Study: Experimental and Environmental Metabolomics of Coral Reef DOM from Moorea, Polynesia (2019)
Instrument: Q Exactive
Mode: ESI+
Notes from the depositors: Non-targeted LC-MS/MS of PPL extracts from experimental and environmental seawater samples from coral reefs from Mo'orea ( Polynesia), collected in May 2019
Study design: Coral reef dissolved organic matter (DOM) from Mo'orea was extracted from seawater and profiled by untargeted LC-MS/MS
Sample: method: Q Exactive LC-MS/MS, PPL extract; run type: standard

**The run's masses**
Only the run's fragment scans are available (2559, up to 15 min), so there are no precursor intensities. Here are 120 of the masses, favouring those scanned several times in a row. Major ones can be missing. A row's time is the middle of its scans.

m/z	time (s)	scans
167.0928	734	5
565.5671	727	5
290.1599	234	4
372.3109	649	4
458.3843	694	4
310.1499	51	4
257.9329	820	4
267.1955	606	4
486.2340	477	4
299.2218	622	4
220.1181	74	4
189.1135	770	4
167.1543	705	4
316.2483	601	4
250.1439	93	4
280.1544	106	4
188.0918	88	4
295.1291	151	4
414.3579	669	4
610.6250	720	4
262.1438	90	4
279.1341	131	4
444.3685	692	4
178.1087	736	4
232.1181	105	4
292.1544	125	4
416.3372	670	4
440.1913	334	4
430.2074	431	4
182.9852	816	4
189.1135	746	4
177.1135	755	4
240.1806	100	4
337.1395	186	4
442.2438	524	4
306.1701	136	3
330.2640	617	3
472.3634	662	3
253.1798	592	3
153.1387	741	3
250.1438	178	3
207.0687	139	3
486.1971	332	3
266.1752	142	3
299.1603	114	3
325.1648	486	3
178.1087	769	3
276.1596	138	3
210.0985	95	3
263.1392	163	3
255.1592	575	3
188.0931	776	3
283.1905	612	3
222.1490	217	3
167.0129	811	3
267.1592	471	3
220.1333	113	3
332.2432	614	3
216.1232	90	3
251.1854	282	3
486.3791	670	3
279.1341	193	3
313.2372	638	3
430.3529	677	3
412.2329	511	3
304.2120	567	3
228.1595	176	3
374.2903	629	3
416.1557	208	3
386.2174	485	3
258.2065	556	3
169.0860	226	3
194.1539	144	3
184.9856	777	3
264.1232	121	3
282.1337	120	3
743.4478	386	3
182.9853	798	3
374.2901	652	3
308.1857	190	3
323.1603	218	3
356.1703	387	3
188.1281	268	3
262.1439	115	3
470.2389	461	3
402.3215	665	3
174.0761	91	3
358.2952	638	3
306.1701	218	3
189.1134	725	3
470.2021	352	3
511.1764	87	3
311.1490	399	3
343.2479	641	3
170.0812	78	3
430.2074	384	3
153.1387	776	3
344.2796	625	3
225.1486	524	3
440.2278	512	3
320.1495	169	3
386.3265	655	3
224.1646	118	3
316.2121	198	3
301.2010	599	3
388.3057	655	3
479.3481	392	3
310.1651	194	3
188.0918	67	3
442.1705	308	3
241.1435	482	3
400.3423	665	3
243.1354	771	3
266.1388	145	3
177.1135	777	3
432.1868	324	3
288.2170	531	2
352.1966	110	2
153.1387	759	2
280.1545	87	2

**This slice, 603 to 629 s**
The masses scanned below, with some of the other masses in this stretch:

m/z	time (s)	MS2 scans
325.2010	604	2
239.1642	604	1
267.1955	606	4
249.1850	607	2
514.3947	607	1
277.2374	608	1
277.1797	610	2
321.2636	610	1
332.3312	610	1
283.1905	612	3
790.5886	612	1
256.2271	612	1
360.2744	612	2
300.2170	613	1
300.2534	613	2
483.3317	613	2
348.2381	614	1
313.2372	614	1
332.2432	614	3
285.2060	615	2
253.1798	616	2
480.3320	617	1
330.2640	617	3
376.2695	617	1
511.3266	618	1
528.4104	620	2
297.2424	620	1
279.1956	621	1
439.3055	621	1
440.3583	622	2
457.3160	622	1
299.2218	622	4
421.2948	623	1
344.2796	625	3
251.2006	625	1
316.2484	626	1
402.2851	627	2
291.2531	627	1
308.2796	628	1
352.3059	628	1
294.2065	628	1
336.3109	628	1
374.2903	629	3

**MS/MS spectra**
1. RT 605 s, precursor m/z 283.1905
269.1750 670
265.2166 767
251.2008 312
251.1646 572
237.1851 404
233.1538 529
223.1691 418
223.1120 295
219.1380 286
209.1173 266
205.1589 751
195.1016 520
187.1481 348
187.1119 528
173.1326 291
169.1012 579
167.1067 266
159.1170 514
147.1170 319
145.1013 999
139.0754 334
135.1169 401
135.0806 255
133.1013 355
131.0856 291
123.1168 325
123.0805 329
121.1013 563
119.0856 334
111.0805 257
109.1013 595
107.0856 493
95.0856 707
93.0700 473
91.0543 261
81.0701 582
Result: Likely formula C16H26O4 ([M+H]+, ion C16H27O4+).
Peak assignments: 269.1750: C15H25O4+; 251.1646: C15H23O3+; 237.1851: C15H25O2+; 233.1538: C15H21O2+; 223.1691: C14H23O2+; 219.1380: C14H19O2+; 209.1173: C12H17O3+; 205.1589: C14H21O+; 195.1016: C11H15O3+; 187.1481: C14H19+; 187.1119: C13H15O+; 173.1326: C13H17+; 169.1012: C13H13+; 167.1067: C10H15O2+; 147.1170: C11H15+; 145.1013: C11H13+; 139.0754: C8H11O2+; 135.1169: C10H15+; 135.0806: C9H11O+; 133.1013: C10H13+; 131.0856: C10H11+; 123.1168: C9H15+; 123.0805: C8H11O+; 121.1013: C9H13+; 119.0856: C9H11+; 111.0805: C7H11O+; 109.1013: C8H13+; 107.0856: C8H11+; 95.0856: C7H11+; 93.0700: C7H9+; 91.0543: C7H7+; 81.0701: C6H9+

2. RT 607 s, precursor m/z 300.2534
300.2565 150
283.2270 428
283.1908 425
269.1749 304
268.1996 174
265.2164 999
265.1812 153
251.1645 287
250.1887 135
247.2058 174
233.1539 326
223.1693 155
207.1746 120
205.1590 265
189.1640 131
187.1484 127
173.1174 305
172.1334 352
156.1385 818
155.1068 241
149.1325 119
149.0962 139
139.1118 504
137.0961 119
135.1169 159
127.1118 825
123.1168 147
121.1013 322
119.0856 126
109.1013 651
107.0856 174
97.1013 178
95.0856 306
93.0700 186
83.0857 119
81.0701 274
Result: The ion is C17H34NO3+.
Peak assignments: 300.2565: precursor; 283.2270: C17H31O3+; 265.2164: C17H29O2+; 247.2058: C17H27O+; 223.1693: C14H23O2+; 207.1746: C14H23O+; 205.1590: C14H21O+; 189.1640: C14H21+; 187.1484: C14H19+; 173.1174: C9H17O3+; 172.1334: C9H18NO2+; 156.1385: C9H18NO+; 155.1068: C9H15O2+; 149.1325: C11H17+; 149.0962: C10H13O+; 139.1118: C9H15O+; 137.0961: C9H13O+; 135.1169: C10H15+; 127.1118: C8H15O+; 123.1168: C9H15+; 121.1013: C9H13+; 119.0856: C9H11+; 109.1013: C8H13+; 107.0856: C8H11+; 97.1013: C7H13+; 95.0856: C7H11+; 93.0700: C7H9+; 83.0857: C6H11+; 81.0701: C6H9+

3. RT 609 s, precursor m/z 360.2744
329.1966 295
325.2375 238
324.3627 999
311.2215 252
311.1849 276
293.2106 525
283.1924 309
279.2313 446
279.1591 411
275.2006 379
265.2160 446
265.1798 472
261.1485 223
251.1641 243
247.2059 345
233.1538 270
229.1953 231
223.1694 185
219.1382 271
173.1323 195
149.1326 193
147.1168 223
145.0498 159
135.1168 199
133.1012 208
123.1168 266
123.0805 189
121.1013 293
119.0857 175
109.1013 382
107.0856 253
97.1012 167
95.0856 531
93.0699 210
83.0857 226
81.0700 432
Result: Likely formula C19H34O5 ([M+NH4]+, ion C19H38NO5+). A better scan would help confirm this.
Peak assignments: 325.2375: C19H33O4+; 311.2215: C18H31O4+; 293.2106: C18H29O3+; 279.2313: C18H31O2+; 275.2006: C18H27O2+; 265.2160: C17H29O2+; 265.1798: C16H25O3+; 247.2059: C17H27O+; 229.1953: C17H25+; 173.1323: C13H17+; 149.1326: C11H17+; 147.1168: C11H15+; 145.0498: C6H9O4+; 135.1168: C10H15+; 133.1012: C10H13+; 123.1168: C9H15+; 123.0805: C8H11O+; 121.1013: C9H13+; 119.0857: C9H11+; 109.1013: C8H13+; 107.0856: C8H11+; 97.1012: C7H13+; 95.0856: C7H11+; 93.0699: C7H9+; 83.0857: C6H11+; 81.0700: C6H9+

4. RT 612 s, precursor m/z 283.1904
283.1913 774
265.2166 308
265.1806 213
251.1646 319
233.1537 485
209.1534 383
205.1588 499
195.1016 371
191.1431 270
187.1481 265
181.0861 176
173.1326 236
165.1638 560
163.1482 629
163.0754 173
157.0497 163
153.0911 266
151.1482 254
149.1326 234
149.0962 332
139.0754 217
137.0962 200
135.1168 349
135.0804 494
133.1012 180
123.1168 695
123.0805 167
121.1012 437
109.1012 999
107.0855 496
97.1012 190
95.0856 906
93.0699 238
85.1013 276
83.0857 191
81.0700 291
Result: The ion is C16H27O4+.
Peak assignments: 283.1913: precursor; 265.1806: C16H25O3+; 251.1646: C15H23O3+; 233.1537: C15H21O2+; 209.1534: C13H21O2+; 205.1588: C14H21O+; 195.1016: C11H15O3+; 191.1431: C13H19O+; 187.1481: C14H19+; 181.0861: C10H13O3+; 173.1326: C13H17+; 165.1638: C12H21+; 163.1482: C12H19+; 157.0497: C7H9O4+; 153.0911: C9H13O2+; 151.1482: C11H19+; 149.1326: C11H17+; 149.0962: C10H13O+; 139.0754: C8H11O2+; 137.0962: C9H13O+; 135.1168: C10H15+; 135.0804: C9H11O+; 133.1012: C10H13+; 123.1168: C9H15+; 123.0805: C8H11O+; 121.1012: C9H13+; 109.1012: C8H13+; 107.0855: C8H11+; 97.1012: C7H13+; 95.0856: C7H11+; 93.0699: C7H9+; 85.1013: C6H13+; 83.0857: C6H11+; 81.0700: C6H9+

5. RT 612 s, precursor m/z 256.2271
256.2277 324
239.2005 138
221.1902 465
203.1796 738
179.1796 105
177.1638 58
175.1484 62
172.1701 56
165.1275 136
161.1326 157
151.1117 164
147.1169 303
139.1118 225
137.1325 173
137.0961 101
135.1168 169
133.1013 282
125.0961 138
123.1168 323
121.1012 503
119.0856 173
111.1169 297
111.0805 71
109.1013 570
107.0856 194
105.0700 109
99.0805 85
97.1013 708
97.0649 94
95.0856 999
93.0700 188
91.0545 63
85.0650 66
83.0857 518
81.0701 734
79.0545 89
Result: The ion is C15H30NO2+.
Peak assignments: 256.2277: precursor; 239.2005: C15H27O2+; 221.1902: C15H25O+; 203.1796: C15H23+; 179.1796: C13H23+; 177.1638: C13H21+; 175.1484: C13H19+; 172.1701: C10H22NO+; 161.1326: C12H17+; 139.1118: C9H15O+; 137.1325: C10H17+; 137.0961: C9H13O+; 135.1168: C10H15+; 133.1013: C10H13+; 125.0961: C8H13O+; 123.1168: C9H15+; 121.1012: C9H13+; 119.0856: C9H11+; 111.1169: C8H15+; 111.0805: C7H11O+; 109.1013: C8H13+; 107.0856: C8H11+; 105.0700: C8H9+; 99.0805: C6H11O+; 97.1013: C7H13+; 97.0649: C6H9O+; 95.0856: C7H11+; 93.0700: C7H9+; 91.0545: C7H7+; 85.0650: C5H9O+; 83.0857: C6H11+; 81.0701: C6H9+; 79.0545: C6H7+

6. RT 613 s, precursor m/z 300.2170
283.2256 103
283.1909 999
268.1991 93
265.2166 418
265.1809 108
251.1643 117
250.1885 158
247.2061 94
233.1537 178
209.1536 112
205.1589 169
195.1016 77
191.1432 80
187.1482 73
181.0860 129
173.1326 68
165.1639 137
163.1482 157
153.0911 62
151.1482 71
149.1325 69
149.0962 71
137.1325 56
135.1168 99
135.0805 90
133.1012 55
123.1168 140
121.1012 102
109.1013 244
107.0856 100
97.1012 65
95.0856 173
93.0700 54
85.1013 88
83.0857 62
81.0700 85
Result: Appears at about the same time as scan 1, and the two masses fit one molecule, C16H26O4, as [M+H]+ there and [M+NH4]+ here. So this ion is probably C16H30NO4+.
Peak assignments: 283.1909: C16H27O4+; 265.1809: C16H25O3+; 251.1643: C15H23O3+; 233.1537: C15H21O2+; 209.1536: C13H21O2+; 205.1589: C14H21O+; 191.1432: C13H19O+; 187.1482: C14H19+; 173.1326: C13H17+; 165.1639: C12H21+; 163.1482: C12H19+; 153.0911: C9H13O2+; 151.1482: C11H19+; 149.1325: C11H17+; 149.0962: C10H13O+; 137.1325: C10H17+; 135.1168: C10H15+; 135.0805: C9H11O+; 133.1012: C10H13+; 123.1168: C9H15+; 121.1012: C9H13+; 109.1013: C8H13+; 107.0856: C8H11+; 97.1012: C7H13+; 95.0856: C7H11+; 93.0700: C7H9+; 85.1013: C6H13+; 83.0857: C6H11+; 81.0700: C6H9+

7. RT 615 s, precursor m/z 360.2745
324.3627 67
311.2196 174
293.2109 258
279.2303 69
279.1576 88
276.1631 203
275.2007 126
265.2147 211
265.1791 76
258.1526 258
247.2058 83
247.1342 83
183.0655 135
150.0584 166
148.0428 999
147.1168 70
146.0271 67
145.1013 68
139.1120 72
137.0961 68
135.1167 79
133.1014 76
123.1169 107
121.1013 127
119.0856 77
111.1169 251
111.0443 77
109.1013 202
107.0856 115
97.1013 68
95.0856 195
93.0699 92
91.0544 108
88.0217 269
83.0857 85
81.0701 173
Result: Likely formula C19H34O5 ([M+NH4]+, ion C19H38NO5+).

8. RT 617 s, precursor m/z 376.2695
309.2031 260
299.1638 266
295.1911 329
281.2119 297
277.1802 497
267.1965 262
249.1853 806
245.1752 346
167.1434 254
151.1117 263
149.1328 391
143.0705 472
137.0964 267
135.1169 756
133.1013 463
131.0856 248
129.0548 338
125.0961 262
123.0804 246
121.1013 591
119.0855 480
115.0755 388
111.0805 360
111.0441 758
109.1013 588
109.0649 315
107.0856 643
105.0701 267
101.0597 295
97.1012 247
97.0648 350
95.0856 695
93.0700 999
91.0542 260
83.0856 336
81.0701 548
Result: The ion is C19H38NO6+.
Peak assignments: 295.1911: C17H27O4+; 281.2119: C17H29O3+; 277.1802: C17H25O3+; 267.1965: C16H27O3+; 249.1853: C16H25O2+; 245.1752: C13H25O4+; 167.1434: C11H19O+; 151.1117: C10H15O+; 149.1328: C11H17+; 143.0705: C7H11O3+; 137.0964: C9H13O+; 135.1169: C10H15+; 133.1013: C10H13+; 131.0856: C10H11+; 129.0548: C6H9O3+; 125.0961: C8H13O+; 123.0804: C8H11O+; 121.1013: C9H13+; 119.0855: C9H11+; 115.0755: C6H11O2+; 111.0805: C7H11O+; 111.0441: C6H7O2+; 109.1013: C8H13+; 109.0649: C7H9O+; 107.0856: C8H11+; 105.0701: C8H9+; 101.0597: C5H9O2+; 97.1012: C7H13+; 97.0648: C6H9O+; 95.0856: C7H11+; 93.0700: C7H9+; 91.0542: C7H7+; 83.0856: C6H11+; 81.0701: C6H9+

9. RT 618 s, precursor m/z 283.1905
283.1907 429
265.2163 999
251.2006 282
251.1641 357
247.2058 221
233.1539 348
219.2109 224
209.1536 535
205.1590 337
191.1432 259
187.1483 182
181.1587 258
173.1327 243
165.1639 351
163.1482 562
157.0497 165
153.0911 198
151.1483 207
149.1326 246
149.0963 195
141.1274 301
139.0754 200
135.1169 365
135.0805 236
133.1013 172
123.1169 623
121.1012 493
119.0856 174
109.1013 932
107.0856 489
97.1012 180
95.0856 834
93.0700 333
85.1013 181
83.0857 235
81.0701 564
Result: Likely formula C16H26O4 ([M+H]+, ion C16H27O4+).
Peak assignments: 283.1907: precursor; 251.1641: C15H23O3+; 233.1539: C15H21O2+; 209.1536: C13H21O2+; 205.1590: C14H21O+; 191.1432: C13H19O+; 187.1483: C14H19+; 181.1587: C12H21O+; 173.1327: C13H17+; 165.1639: C12H21+; 163.1482: C12H19+; 157.0497: C7H9O4+; 153.0911: C9H13O2+; 151.1483: C11H19+; 149.1326: C11H17+; 149.0963: C10H13O+; 141.1274: C9H17O+; 139.0754: C8H11O2+; 135.1169: C10H15+; 135.0805: C9H11O+; 133.1013: C10H13+; 123.1169: C9H15+; 121.1012: C9H13+; 119.0856: C9H11+; 109.1013: C8H13+; 107.0856: C8H11+; 97.1012: C7H13+; 95.0856: C7H11+; 93.0700: C7H9+; 85.1013: C6H13+; 83.0857: C6H11+; 81.0701: C6H9+

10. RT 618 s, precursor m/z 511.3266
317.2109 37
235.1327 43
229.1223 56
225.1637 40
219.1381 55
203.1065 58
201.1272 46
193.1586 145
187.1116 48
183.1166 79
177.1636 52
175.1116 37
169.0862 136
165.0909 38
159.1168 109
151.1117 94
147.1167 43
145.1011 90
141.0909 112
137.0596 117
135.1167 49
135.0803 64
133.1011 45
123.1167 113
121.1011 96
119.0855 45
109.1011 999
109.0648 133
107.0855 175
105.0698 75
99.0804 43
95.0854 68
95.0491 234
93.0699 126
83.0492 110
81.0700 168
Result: Likely formula C28H46O8 ([M+H]+, ion C28H47O8+).
Peak assignments: 235.1327: C14H19O3+; 229.1223: C15H17O2+; 225.1637: C17H21+; 219.1381: C14H19O2+; 203.1065: C13H15O2+; 201.1272: C14H17O+; 193.1586: C13H21O+; 187.1116: C13H15O+; 183.1166: C14H15+; 177.1636: C13H21+; 169.0862: C9H13O3+; 159.1168: C12H15+; 151.1117: C10H15O+; 147.1167: C11H15+; 145.1011: C11H13+; 141.0909: C8H13O2+; 137.0596: C8H9O2+; 135.1167: C10H15+; 135.0803: C9H11O+; 133.1011: C10H13+; 123.1167: C9H15+; 121.1011: C9H13+; 119.0855: C9H11+; 109.1011: C8H13+; 109.0648: C7H9O+; 107.0855: C8H11+; 105.0698: C8H9+; 99.0804: C6H11O+; 95.0854: C7H11+; 95.0491: C6H7O+; 93.0699: C7H9+; 83.0492: C5H7O+; 81.0700: C6H9+

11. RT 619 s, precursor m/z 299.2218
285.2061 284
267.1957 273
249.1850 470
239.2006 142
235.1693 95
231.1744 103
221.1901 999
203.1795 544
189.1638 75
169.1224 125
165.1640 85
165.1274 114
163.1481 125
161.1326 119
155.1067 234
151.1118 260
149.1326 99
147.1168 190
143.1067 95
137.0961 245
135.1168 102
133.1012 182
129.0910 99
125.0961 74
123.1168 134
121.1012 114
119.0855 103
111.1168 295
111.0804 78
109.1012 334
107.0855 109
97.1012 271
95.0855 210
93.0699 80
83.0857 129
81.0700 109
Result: Tentatively the lipid FA 16:2;O2 methyl ester (C17H30O4, [M+H]+).
Peak assignments: 285.2061: C16H29O4+; 267.1957: C16H27O3+; 249.1850: C16H25O2+; 239.2006: C15H27O2+; 235.1693: C15H23O2+; 231.1744: C16H23O+; 221.1901: C15H25O+; 203.1795: C15H23+; 189.1638: C14H21+; 169.1224: C10H17O2+; 165.1640: C12H21+; 165.1274: C11H17O+; 163.1481: C12H19+; 161.1326: C12H17+; 155.1067: C9H15O2+; 151.1118: C10H15O+; 149.1326: C11H17+; 147.1168: C11H15+; 143.1067: C8H15O2+; 137.0961: C9H13O+; 135.1168: C10H15+; 133.1012: C10H13+; 129.0910: C7H13O2+; 125.0961: C8H13O+; 123.1168: C9H15+; 121.1012: C9H13+; 119.0855: C9H11+; 111.1168: C8H15+; 111.0804: C7H11O+; 109.1012: C8H13+; 107.0855: C8H11+; 97.1012: C7H13+; 95.0855: C7H11+; 93.0699: C7H9+; 83.0857: C6H11+; 81.0700: C6H9+

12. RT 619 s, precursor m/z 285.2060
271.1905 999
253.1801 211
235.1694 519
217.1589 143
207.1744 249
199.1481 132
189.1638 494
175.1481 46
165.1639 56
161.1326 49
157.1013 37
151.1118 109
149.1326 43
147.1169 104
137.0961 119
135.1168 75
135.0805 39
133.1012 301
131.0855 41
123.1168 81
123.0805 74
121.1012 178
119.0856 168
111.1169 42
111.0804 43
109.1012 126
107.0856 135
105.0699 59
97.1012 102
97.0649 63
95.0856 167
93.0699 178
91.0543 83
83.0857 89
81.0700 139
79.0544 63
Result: The ion is C16H29O4+.
Peak assignments: 271.1905: C15H27O4+; 253.1801: C15H25O3+; 235.1694: C15H23O2+; 217.1589: C15H21O+; 207.1744: C14H23O+; 199.1481: C15H19+; 189.1638: C14H21+; 175.1481: C13H19+; 165.1639: C12H21+; 151.1118: C10H15O+; 149.1326: C11H17+; 147.1169: C11H15+; 137.0961: C9H13O+; 135.1168: C10H15+; 133.1012: C10H13+; 131.0855: C10H11+; 123.1168: C9H15+; 123.0805: C8H11O+; 121.1012: C9H13+; 119.0856: C9H11+; 111.1169: C8H15+; 111.0804: C7H11O+; 109.1012: C8H13+; 107.0856: C8H11+; 105.0699: C8H9+; 97.1012: C7H13+; 97.0649: C6H9O+; 95.0856: C7H11+; 93.0699: C7H9+; 91.0543: C7H7+; 83.0857: C6H11+; 81.0700: C6H9+; 79.0544: C6H7+

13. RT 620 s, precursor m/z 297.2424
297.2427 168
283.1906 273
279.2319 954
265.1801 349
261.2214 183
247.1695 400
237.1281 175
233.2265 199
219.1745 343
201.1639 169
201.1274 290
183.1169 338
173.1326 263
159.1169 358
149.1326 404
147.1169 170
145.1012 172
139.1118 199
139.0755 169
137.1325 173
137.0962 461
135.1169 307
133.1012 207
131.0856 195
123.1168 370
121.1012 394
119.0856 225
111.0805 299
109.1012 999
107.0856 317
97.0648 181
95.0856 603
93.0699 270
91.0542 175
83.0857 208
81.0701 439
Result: The ion is C18H33O3+.
Peak assignments: 297.2427: precursor; 279.2319: C18H31O2+; 261.2214: C18H29O+; 233.2265: C17H29+; 219.1745: C15H23O+; 201.1639: C15H21+; 159.1169: C12H15+; 149.1326: C11H17+; 147.1169: C11H15+; 145.1012: C11H13+; 139.1118: C9H15O+; 139.0755: C8H11O2+; 137.1325: C10H17+; 137.0962: C9H13O+; 135.1169: C10H15+; 133.1012: C10H13+; 131.0856: C10H11+; 123.1168: C9H15+; 121.1012: C9H13+; 119.0856: C9H11+; 111.0805: C7H11O+; 109.1012: C8H13+; 107.0856: C8H11+; 97.0648: C6H9O+; 95.0856: C7H11+; 93.0699: C7H9+; 91.0542: C7H7+; 83.0857: C6H11+; 81.0701: C6H9+

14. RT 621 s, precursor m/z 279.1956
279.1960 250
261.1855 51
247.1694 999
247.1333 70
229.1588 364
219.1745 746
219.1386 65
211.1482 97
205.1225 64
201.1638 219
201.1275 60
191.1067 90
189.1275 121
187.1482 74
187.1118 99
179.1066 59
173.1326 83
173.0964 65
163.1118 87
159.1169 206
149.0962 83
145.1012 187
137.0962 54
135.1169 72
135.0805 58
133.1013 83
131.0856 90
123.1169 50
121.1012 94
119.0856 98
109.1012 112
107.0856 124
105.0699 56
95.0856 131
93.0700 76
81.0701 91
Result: The ion is C17H27O3+.
Peak assignments: 279.1960: precursor; 261.1855: C17H25O2+; 247.1694: C16H23O2+; 229.1588: C16H21O+; 219.1745: C15H23O+; 219.1386: C14H19O2+; 211.1482: C16H19+; 205.1225: C13H17O2+; 201.1638: C15H21+; 201.1275: C14H17O+; 191.1067: C12H15O2+; 189.1275: C13H17O+; 187.1482: C14H19+; 179.1066: C11H15O2+; 173.1326: C13H17+; 163.1118: C11H15O+; 159.1169: C12H15+; 149.0962: C10H13O+; 145.1012: C11H13+; 137.0962: C9H13O+; 135.1169: C10H15+; 135.0805: C9H11O+; 133.1013: C10H13+; 131.0856: C10H11+; 123.1169: C9H15+; 121.1012: C9H13+; 119.0856: C9H11+; 109.1012: C8H13+; 107.0856: C8H11+; 105.0699: C8H9+; 95.0856: C7H11+; 93.0700: C7H9+; 81.0701: C6H9+

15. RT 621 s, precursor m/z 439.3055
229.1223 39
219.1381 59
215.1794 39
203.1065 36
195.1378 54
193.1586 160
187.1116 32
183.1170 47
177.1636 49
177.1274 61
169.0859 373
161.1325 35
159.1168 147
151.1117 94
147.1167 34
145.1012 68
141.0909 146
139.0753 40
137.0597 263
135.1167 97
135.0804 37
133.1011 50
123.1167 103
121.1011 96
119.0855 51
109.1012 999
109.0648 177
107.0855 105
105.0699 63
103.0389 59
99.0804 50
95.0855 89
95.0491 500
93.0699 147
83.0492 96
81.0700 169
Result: The ion is C25H43O6+.
Peak assignments: 219.1381: C14H19O2+; 195.1378: C12H19O2+; 193.1586: C13H21O+; 183.1170: C14H15+; 177.1636: C13H21+; 177.1274: C12H17O+; 169.0859: C9H13O3+; 159.1168: C12H15+; 151.1117: C10H15O+; 145.1012: C11H13+; 141.0909: C8H13O2+; 137.0597: C8H9O2+; 135.1167: C10H15+; 133.1011: C10H13+; 123.1167: C9H15+; 121.1011: C9H13+; 119.0855: C9H11+; 109.1012: C8H13+; 109.0648: C7H9O+; 107.0855: C8H11+; 105.0699: C8H9+; 103.0389: C4H7O3+; 99.0804: C6H11O+; 95.0855: C7H11+; 95.0491: C6H7O+; 93.0699: C7H9+; 83.0492: C5H7O+; 81.0700: C6H9+

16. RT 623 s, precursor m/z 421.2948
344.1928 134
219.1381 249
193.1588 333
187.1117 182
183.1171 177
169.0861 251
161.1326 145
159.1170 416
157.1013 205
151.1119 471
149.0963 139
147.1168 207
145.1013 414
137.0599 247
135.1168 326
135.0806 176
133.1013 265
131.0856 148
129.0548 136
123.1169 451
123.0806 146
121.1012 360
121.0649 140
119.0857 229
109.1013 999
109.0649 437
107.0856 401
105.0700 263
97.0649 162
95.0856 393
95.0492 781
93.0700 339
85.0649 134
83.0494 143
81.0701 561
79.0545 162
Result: The ion is C25H41O5+. Class: Prenol lipids.
Peak assignments: 219.1381: C14H19O2+; 193.1588: C13H21O+; 187.1117: C13H15O+; 183.1171: C14H15+; 169.0861: C9H13O3+; 161.1326: C12H17+; 159.1170: C12H15+; 157.1013: C12H13+; 151.1119: C10H15O+; 149.0963: C10H13O+; 147.1168: C11H15+; 145.1013: C11H13+; 137.0599: C8H9O2+; 135.1168: C10H15+; 135.0806: C9H11O+; 133.1013: C10H13+; 131.0856: C10H11+; 129.0548: C6H9O3+; 123.1169: C9H15+; 123.0806: C8H11O+; 121.1012: C9H13+; 121.0649: C8H9O+; 119.0857: C9H11+; 109.1013: C8H13+; 109.0649: C7H9O+; 107.0856: C8H11+; 105.0700: C8H9+; 97.0649: C6H9O+; 95.0856: C7H11+; 95.0492: C6H7O+; 93.0700: C7H9+; 85.0649: C5H9O+; 83.0494: C5H7O+; 81.0701: C6H9+; 79.0545: C6H7+

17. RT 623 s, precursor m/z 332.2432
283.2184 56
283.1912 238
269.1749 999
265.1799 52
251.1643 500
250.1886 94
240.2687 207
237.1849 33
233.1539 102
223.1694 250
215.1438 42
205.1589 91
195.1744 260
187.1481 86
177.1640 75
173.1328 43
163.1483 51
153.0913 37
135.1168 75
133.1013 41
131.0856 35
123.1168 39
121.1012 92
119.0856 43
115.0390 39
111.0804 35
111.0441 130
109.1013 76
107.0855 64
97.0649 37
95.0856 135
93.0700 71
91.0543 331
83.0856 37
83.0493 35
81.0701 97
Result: The ion is C17H34NO5+.
Peak assignments: 283.1912: C16H27O4+; 269.1749: C15H25O4+; 265.1799: C16H25O3+; 251.1643: C15H23O3+; 233.1539: C15H21O2+; 223.1694: C14H23O2+; 215.1438: C15H19O+; 205.1589: C14H21O+; 195.1744: C13H23O+; 187.1481: C14H19+; 177.1640: C13H21+; 173.1328: C13H17+; 163.1483: C12H19+; 135.1168: C10H15+; 133.1013: C10H13+; 121.1012: C9H13+; 119.0856: C9H11+; 111.0441: C6H7O2+; 109.1013: C8H13+; 107.0855: C8H11+; 95.0856: C7H11+; 93.0700: C7H9+; 91.0543: C7H7+; 81.0701: C6H9+

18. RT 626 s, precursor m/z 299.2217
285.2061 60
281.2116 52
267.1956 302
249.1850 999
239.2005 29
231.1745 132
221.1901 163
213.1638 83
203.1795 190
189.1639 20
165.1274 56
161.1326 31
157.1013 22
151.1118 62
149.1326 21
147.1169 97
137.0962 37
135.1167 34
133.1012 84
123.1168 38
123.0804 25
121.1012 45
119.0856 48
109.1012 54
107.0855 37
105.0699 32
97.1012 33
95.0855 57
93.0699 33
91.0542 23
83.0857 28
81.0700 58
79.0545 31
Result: Tentatively the lipid FA 16:2;O2 methyl ester (C17H30O4, [M+H]+).
Peak assignments: 285.2061: C16H29O4+; 281.2116: C17H29O3+; 267.1956: C16H27O3+; 249.1850: C16H25O2+; 231.1745: C16H23O+; 221.1901: C15H25O+; 213.1638: C16H21+; 203.1795: C15H23+; 165.1274: C11H17O+; 151.1118: C10H15O+; 147.1169: C11H15+; 133.1012: C10H13+; 121.1012: C9H13+; 119.0856: C9H11+; 109.1012: C8H13+; 95.0855: C7H11+; 81.0700: C6H9+

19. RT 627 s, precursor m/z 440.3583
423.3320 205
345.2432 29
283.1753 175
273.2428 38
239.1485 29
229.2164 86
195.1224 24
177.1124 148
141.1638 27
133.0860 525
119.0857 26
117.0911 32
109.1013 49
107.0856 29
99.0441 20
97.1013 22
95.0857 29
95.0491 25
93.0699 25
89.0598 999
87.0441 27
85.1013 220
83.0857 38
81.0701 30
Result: Likely formula C22H46O7 ([M+NH4]+, ion C22H50NO7+). Class: Organooxygen compounds.
Candidates for C22H46O7 [M+NH4]+, with the chance of each: CCCCCCCCCCOCCOCCOCCOCCOCCOCCO, p=0.44; CC(C)CCCCCCCOCCOCCOCCOCCOCCOCCO, p=0.05; other, p=0.51
Peak assignments: 423.3320: C22H47O7+; 283.1753: C12H27O7+; 229.2164: C14H29O2+; 177.1124: C8H17O4+; 133.0860: C6H13O3+; 109.1013: C8H13+; 89.0598: C4H9O2+; 85.1013: C6H13+

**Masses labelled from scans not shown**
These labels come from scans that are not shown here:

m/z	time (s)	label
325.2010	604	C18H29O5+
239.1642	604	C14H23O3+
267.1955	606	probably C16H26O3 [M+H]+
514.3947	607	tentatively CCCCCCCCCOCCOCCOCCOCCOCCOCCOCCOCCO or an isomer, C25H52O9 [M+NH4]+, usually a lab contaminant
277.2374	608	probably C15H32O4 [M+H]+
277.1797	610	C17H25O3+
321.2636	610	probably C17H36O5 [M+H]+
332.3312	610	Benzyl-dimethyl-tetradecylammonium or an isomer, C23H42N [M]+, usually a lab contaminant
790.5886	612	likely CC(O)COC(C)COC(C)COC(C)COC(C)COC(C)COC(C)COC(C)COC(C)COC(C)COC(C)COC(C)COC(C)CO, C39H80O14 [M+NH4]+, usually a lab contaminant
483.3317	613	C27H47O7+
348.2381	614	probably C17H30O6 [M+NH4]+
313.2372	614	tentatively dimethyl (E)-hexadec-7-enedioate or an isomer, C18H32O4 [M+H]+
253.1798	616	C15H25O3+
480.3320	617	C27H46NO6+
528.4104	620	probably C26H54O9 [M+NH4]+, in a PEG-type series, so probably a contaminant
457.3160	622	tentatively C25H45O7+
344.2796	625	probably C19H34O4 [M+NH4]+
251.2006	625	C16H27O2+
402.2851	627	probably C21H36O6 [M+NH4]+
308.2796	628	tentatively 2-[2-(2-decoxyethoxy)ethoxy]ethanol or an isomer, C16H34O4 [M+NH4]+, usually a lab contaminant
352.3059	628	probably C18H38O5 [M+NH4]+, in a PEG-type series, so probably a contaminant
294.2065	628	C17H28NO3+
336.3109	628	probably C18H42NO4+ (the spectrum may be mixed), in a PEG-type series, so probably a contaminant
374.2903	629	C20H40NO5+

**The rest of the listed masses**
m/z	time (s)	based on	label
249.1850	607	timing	probably [M+H-H2O]+ of the molecule that gives 267.1955 (C16H26O3)
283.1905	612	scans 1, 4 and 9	probably C16H26O4 [M+H]+
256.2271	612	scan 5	C15H30NO2+
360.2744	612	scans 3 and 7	probably C19H34O5 [M+NH4]+, in a PEG-type series, so probably a contaminant
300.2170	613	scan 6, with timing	probably [M+NH4]+ of the molecule that gives 283.1905 (C16H26O4)
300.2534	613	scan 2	C17H34NO3+
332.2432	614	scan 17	C17H34NO5+
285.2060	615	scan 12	C16H29O4+
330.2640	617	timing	probably [M+NH4]+ of the molecule that gives 313.2372 (tentatively dimethyl (E)-hexadec-7-enedioate or an isomer)
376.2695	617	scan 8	C19H38NO6+
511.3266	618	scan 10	probably C28H46O8 [M+H]+
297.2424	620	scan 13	C18H33O3+
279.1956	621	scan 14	C17H27O3+
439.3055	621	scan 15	C25H43O6+
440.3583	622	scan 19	probably C22H46O7 [M+NH4]+, in a PEG-type series, so probably a contaminant
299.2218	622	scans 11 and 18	tentatively FA 16:2;O2 methyl ester, C17H30O4 [M+H]+
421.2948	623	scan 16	C25H41O5+
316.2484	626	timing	probably [M+NH4]+ of the molecule that gives 299.2218 (tentatively FA 16:2;O2 methyl ester)
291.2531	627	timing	probably [M+H]+ of the molecule that gives 308.2796 (tentatively 2-[2-(2-decoxyethoxy)ethoxy]ethanol or an isomer), usually a lab contaminant

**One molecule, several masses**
- At 606 s, 2 masses probably come from one molecule, C16H26O3: 267.1955 [M+H]+ and 249.1850 [M+H-H2O]+.
- At 612 s, 2 masses probably come from one molecule, C16H26O4: 283.1905 [M+H]+ and 300.2170 [M+NH4]+.
- At 614 s, 2 masses probably come from one molecule, tentatively dimethyl (E)-hexadec-7-enedioate or an isomer (C18H32O4): 313.2372 [M+H]+ and 330.2640 [M+NH4]+.
- At 622 s, 2 masses probably come from one molecule, tentatively FA 16:2;O2 methyl ester (C17H30O4): 299.2218 [M+H]+ and 316.2484 [M+NH4]+.
- At 628 s, 2 masses probably come from one molecule, tentatively 2-[2-(2-decoxyethoxy)ethoxy]ethanol or an isomer (C16H34O4), usually a lab contaminant: 308.2796 [M+NH4]+ and 291.2531 [M+H]+.